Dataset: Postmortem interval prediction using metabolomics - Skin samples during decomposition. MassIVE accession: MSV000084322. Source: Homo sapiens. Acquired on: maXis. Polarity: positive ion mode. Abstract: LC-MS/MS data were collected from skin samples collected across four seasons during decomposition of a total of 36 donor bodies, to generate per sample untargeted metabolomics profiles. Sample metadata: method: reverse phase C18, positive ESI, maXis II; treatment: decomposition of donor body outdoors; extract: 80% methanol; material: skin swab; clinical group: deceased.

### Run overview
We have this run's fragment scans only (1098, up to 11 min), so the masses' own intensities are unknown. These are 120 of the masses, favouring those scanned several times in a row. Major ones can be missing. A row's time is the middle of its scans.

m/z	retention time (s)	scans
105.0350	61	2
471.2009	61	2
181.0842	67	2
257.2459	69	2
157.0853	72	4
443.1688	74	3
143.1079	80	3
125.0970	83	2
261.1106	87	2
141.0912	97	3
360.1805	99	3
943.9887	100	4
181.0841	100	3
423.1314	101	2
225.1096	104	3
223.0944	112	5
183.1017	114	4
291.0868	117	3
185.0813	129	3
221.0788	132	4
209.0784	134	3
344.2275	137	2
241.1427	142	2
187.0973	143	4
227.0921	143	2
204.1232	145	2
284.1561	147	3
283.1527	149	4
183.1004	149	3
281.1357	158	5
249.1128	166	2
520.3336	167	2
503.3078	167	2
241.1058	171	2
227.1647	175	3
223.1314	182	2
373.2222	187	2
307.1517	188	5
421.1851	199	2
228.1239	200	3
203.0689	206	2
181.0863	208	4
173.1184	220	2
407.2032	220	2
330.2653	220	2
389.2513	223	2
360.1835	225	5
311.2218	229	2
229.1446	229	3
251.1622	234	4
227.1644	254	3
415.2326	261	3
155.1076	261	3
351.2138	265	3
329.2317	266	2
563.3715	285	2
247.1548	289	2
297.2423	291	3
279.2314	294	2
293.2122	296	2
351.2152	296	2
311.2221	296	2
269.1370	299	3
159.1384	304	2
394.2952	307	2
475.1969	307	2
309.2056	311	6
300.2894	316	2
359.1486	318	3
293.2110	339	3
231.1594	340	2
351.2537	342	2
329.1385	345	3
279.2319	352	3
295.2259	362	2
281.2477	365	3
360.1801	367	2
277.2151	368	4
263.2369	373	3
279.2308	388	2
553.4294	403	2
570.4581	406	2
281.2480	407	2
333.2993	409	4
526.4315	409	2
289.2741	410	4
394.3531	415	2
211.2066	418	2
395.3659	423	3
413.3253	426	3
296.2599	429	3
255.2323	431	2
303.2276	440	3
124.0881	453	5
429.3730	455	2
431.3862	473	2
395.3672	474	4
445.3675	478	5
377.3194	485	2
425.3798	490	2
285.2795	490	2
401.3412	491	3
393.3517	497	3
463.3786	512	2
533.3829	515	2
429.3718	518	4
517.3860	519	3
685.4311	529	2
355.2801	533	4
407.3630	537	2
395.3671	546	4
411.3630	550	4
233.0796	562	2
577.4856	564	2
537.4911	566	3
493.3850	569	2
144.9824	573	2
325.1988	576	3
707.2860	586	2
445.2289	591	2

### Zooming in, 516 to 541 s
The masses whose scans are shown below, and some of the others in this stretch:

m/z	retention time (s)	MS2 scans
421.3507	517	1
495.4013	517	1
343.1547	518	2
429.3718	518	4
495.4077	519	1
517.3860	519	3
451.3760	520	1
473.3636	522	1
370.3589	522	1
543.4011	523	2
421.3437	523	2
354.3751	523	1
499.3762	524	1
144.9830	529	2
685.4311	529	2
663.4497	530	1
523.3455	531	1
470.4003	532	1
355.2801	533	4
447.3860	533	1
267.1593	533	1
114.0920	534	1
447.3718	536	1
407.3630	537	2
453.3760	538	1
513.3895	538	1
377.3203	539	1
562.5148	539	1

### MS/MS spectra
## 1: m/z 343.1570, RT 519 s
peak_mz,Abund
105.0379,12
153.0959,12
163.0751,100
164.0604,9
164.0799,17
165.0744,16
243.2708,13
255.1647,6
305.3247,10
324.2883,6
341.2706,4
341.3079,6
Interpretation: Likely Di(propylene glycol) dibenzoate, CC(COCC(C)OC(=O)c1ccccc1)OC(=O)c1ccccc1 (C20H22O5, [M+H]+). A better scan would help confirm this. Confidence 0.76.
Peaks: 163.0751 C10H11O2+ (piece *CC(C)OC(=O)c1ccccc1); 165.0744 C6H13O5+
Structure candidates for C20H22O5 [M+H]+, most likely first: Di(propylene glycol) dibenzoate, CC(COCC(C)OC(=O)c1ccccc1)OC(=O)c1ccccc1 76%; 2-(2-benzoyloxypropoxy)propyl benzoate, CC(COC(=O)c1ccccc1)OCC(C)OC(=O)c1ccccc1 3%; none of these 21%

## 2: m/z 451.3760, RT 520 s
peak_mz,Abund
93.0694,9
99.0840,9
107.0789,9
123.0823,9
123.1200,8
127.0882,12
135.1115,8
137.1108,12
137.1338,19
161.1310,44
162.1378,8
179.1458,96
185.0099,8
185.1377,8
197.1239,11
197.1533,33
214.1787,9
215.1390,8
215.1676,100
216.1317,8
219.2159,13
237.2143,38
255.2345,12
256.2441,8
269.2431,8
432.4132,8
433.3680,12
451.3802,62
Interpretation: Best ion formula, uncertain: C28H51O4+. Some main peaks are unassigned, so the spectrum may be mixed.

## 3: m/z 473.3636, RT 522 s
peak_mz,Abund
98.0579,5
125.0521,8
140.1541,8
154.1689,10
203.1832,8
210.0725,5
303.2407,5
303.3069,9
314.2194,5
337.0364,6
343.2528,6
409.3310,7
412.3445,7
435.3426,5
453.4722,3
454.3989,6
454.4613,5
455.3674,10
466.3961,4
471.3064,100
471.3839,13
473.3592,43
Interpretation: Best ion formula, uncertain: C30H49O4+. A better scan would help confirm this. Some main peaks are unassigned, so the spectrum may be mixed.

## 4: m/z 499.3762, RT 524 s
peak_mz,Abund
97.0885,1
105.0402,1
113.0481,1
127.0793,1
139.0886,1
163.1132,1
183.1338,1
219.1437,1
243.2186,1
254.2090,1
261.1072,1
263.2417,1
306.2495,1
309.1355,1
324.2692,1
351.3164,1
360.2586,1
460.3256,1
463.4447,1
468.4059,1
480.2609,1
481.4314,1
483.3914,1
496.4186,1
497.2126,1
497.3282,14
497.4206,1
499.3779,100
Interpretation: Best ion formula, uncertain: C30H52NaO4+. This ion alone may not settle the call.

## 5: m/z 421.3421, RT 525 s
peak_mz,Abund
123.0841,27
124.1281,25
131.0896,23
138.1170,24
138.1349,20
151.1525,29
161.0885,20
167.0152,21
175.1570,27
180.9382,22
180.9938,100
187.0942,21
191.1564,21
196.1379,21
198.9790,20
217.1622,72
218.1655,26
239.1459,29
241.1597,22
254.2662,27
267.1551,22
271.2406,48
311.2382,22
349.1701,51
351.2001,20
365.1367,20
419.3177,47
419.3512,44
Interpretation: Best ion formula, uncertain: C30H45O+. A better scan would help confirm this. Some main peaks are unassigned, so the spectrum may be mixed.

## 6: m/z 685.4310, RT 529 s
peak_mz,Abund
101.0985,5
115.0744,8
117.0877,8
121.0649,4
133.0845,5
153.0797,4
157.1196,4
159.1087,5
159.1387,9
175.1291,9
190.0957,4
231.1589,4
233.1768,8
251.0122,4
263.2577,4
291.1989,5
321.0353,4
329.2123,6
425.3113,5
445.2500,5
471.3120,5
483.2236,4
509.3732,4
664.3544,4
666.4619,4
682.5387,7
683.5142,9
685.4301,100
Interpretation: Composition C42H63NaO4P+; not identified further. This ion alone may not settle the call.

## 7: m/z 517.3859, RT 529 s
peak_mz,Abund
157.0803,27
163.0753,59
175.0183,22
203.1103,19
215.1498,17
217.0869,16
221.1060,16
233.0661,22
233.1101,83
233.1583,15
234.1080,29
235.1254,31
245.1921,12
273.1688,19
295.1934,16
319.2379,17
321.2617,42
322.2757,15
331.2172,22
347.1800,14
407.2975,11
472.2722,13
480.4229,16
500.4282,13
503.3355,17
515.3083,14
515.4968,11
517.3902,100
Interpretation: Composition C30H54NaO5+; not identified further. A better scan would help confirm this.

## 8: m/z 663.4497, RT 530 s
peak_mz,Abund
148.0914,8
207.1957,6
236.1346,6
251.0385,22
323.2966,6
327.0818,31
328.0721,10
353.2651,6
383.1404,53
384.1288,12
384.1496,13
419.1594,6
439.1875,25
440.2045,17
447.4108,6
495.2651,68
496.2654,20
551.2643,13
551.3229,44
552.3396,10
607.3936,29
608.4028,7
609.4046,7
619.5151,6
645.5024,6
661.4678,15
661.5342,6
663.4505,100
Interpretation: Tentatively Tris(2,4-di-tert-butylphenyl)phosphate, CC(C)(C)c1ccc(OP(=O)(Oc2ccc(C(C)(C)C)cc2C(C)(C)C)Oc2ccc(C(C)(C)C)cc2C(C)(C)C)c(C(C)(C)C)c1 (C42H63O4P, [M+H]+). Confidence 0.52. Likely class: Organic phosphoric acids and derivatives.
Peaks: 383.1404 C22H24O4P+; 495.2651 C30H40O4P+; 551.3229 C34H48O4P+; 607.3936 C38H56O4P+ (C4H8 lost); 609.4046 C38H58O4P+ (C4H6 lost); 663.4505 C42H64O4P+ (precursor)
Structure candidates for C42H63O4P [M+H]+, most likely first: Tris(2,4-di-tert-butylphenyl)phosphate, CC(C)(C)c1ccc(OP(=O)(Oc2ccc(C(C)(C)C)cc2C(C)(C)C)Oc2ccc(C(C)(C)C)cc2C(C)(C)C)c(C(C)(C)C)c1 52%; tris(2,6-ditert-butylphenyl) phosphate, CC(C)(C)c1cccc(C(C)(C)C)c1OP(=O)(Oc1c(C(C)(C)C)cccc1C(C)(C)C)Oc1c(C(C)(C)C)cccc1C(C)(C)C 4%; none of these 44%

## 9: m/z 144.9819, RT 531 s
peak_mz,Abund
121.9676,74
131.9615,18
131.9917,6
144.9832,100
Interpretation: Composition C5H2N2NaS+; not identified further. A better scan would help confirm this.

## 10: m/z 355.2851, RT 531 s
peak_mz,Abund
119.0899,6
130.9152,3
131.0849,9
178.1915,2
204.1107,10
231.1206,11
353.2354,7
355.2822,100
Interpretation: Best ion formula, uncertain: C21H39O4+. A better scan would help confirm this.

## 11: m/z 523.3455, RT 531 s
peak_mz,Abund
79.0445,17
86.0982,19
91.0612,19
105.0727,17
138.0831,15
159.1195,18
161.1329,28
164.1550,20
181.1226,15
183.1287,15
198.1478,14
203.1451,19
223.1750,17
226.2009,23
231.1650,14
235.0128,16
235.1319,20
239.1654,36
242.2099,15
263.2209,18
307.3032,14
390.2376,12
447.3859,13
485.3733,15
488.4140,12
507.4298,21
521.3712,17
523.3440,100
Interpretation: By mass alone: 161.1329 C12H17+, 86.0982 C5H12N+. Possible markers: 86.0982 (leucine or isoleucine immonium). No formula scored well. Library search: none.

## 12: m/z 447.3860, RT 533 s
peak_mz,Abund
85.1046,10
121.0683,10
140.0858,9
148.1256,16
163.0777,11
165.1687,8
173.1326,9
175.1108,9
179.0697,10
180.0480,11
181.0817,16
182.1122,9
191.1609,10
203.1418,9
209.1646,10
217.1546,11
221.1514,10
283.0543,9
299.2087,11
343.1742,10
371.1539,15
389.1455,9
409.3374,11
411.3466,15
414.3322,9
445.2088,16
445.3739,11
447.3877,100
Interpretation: Best ion formula, uncertain: C29H51O3+. A better scan would help confirm this. Some main peaks are unassigned, so the spectrum may be mixed.

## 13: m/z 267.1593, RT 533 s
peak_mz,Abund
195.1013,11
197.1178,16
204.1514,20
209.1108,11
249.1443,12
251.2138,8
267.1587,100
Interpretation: Best ion formula, uncertain: C15H23O4+. Confidence 0.63.
Peaks: 195.1013 C11H15O3+ (C4H8O lost); 197.1178 C11H17O3+ (C4H6O lost); 267.1587 C15H23O4+ (precursor)
Structure candidates for C15H22O4 [M+H]+, most likely first: apodophyllone, COc1c(C)c(OC)c(C(=O)C(C)C)c(OC)c1C 12%; none of these 88%

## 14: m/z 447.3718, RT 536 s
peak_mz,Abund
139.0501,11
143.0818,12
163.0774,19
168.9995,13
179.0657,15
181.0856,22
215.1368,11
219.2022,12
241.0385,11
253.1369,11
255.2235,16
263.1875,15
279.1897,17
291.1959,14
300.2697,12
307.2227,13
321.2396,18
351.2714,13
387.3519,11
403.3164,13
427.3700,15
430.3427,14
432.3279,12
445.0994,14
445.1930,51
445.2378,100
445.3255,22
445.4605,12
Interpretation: Mass differences fit HF to 427.3700, C2H4O2 to 387.3519. No formula scored well. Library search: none.

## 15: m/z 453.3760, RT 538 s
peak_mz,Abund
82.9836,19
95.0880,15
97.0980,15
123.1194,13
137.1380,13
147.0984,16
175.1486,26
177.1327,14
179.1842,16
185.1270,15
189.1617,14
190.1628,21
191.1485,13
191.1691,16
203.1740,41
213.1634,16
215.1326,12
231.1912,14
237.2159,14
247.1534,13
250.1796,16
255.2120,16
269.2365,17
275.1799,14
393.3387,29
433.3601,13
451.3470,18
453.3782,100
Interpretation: Best ion formula, uncertain: C31H49O2+. A better scan would help confirm this. Some main peaks are unassigned, so the spectrum may be mixed.

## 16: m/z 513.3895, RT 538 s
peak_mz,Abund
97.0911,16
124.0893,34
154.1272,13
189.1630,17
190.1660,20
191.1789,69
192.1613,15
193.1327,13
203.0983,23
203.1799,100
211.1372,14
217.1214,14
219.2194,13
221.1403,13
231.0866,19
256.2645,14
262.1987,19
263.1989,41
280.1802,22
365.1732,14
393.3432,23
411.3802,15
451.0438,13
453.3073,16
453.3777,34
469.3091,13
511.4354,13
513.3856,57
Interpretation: Formula candidates: C28H53N2O6+, score 0.30. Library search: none.

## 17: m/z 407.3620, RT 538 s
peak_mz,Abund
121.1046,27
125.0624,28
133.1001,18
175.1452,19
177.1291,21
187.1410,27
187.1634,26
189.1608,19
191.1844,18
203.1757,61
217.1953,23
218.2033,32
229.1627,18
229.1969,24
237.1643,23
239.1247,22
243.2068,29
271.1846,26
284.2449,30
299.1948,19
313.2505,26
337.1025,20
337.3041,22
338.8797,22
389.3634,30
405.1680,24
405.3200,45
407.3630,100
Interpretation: Best ion formula, uncertain: C30H47+. A better scan would help confirm this. Some main peaks are unassigned, so the spectrum may be mixed.

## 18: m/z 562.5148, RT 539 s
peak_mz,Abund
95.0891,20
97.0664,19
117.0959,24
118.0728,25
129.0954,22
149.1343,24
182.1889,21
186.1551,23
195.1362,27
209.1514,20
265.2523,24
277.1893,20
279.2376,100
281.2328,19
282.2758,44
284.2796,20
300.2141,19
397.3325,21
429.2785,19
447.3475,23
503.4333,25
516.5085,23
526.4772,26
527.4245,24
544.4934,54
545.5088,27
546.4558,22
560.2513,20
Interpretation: Mass differences fit CH2O2 to 516.5085. By mass alone: 149.1343 C11H17+, 97.0664 C6H9O+. No formula scored well. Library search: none.

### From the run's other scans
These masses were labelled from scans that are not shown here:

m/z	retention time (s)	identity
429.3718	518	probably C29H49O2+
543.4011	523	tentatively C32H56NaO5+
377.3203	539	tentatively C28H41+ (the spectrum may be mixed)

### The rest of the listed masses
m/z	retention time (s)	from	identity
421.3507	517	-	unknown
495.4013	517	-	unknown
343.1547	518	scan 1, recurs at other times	likely Di(propylene glycol) dibenzoate, C20H22O5 [M+H]+, usually a lab contaminant (perhaps background, or a peak's tail)
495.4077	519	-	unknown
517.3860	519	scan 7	probably C30H54NaO5+
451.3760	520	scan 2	tentatively C28H51O4+ (the spectrum may be mixed)
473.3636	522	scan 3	tentatively C30H49O4+ (the spectrum may be mixed)
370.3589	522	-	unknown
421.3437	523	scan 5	tentatively C30H45O+ (the spectrum may be mixed)
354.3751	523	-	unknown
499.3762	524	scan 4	tentatively C30H52NaO4+
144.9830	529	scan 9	probably C5H2N2NaS+
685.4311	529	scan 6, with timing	probably [M+Na]+ of the molecule that gives 663.4497 (tentatively Tris(2,4-di-tert-butylphenyl)phosphate), usually a lab contaminant
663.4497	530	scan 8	tentatively Tris(2,4-di-tert-butylphenyl)phosphate, C42H63O4P [M+H]+, usually a lab contaminant
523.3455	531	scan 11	unknown
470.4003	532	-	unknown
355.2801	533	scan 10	tentatively C21H39O4+
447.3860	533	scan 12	tentatively C29H51O3+ (the spectrum may be mixed)
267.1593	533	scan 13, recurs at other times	tentatively C15H23O4+ (perhaps background, or a peak's tail)
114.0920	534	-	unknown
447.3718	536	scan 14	unknown
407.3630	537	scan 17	tentatively C30H47+ (the spectrum may be mixed)
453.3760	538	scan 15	tentatively C31H49O2+ (the spectrum may be mixed)
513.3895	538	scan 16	unknown
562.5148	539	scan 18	unknown

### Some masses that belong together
- At 530 s, 2 masses probably come from one molecule, tentatively Tris(2,4-di-tert-butylphenyl)phosphate (C42H63O4P), usually a lab contaminant: 663.4497 [M+H]+ and 685.4311 [M+Na]+.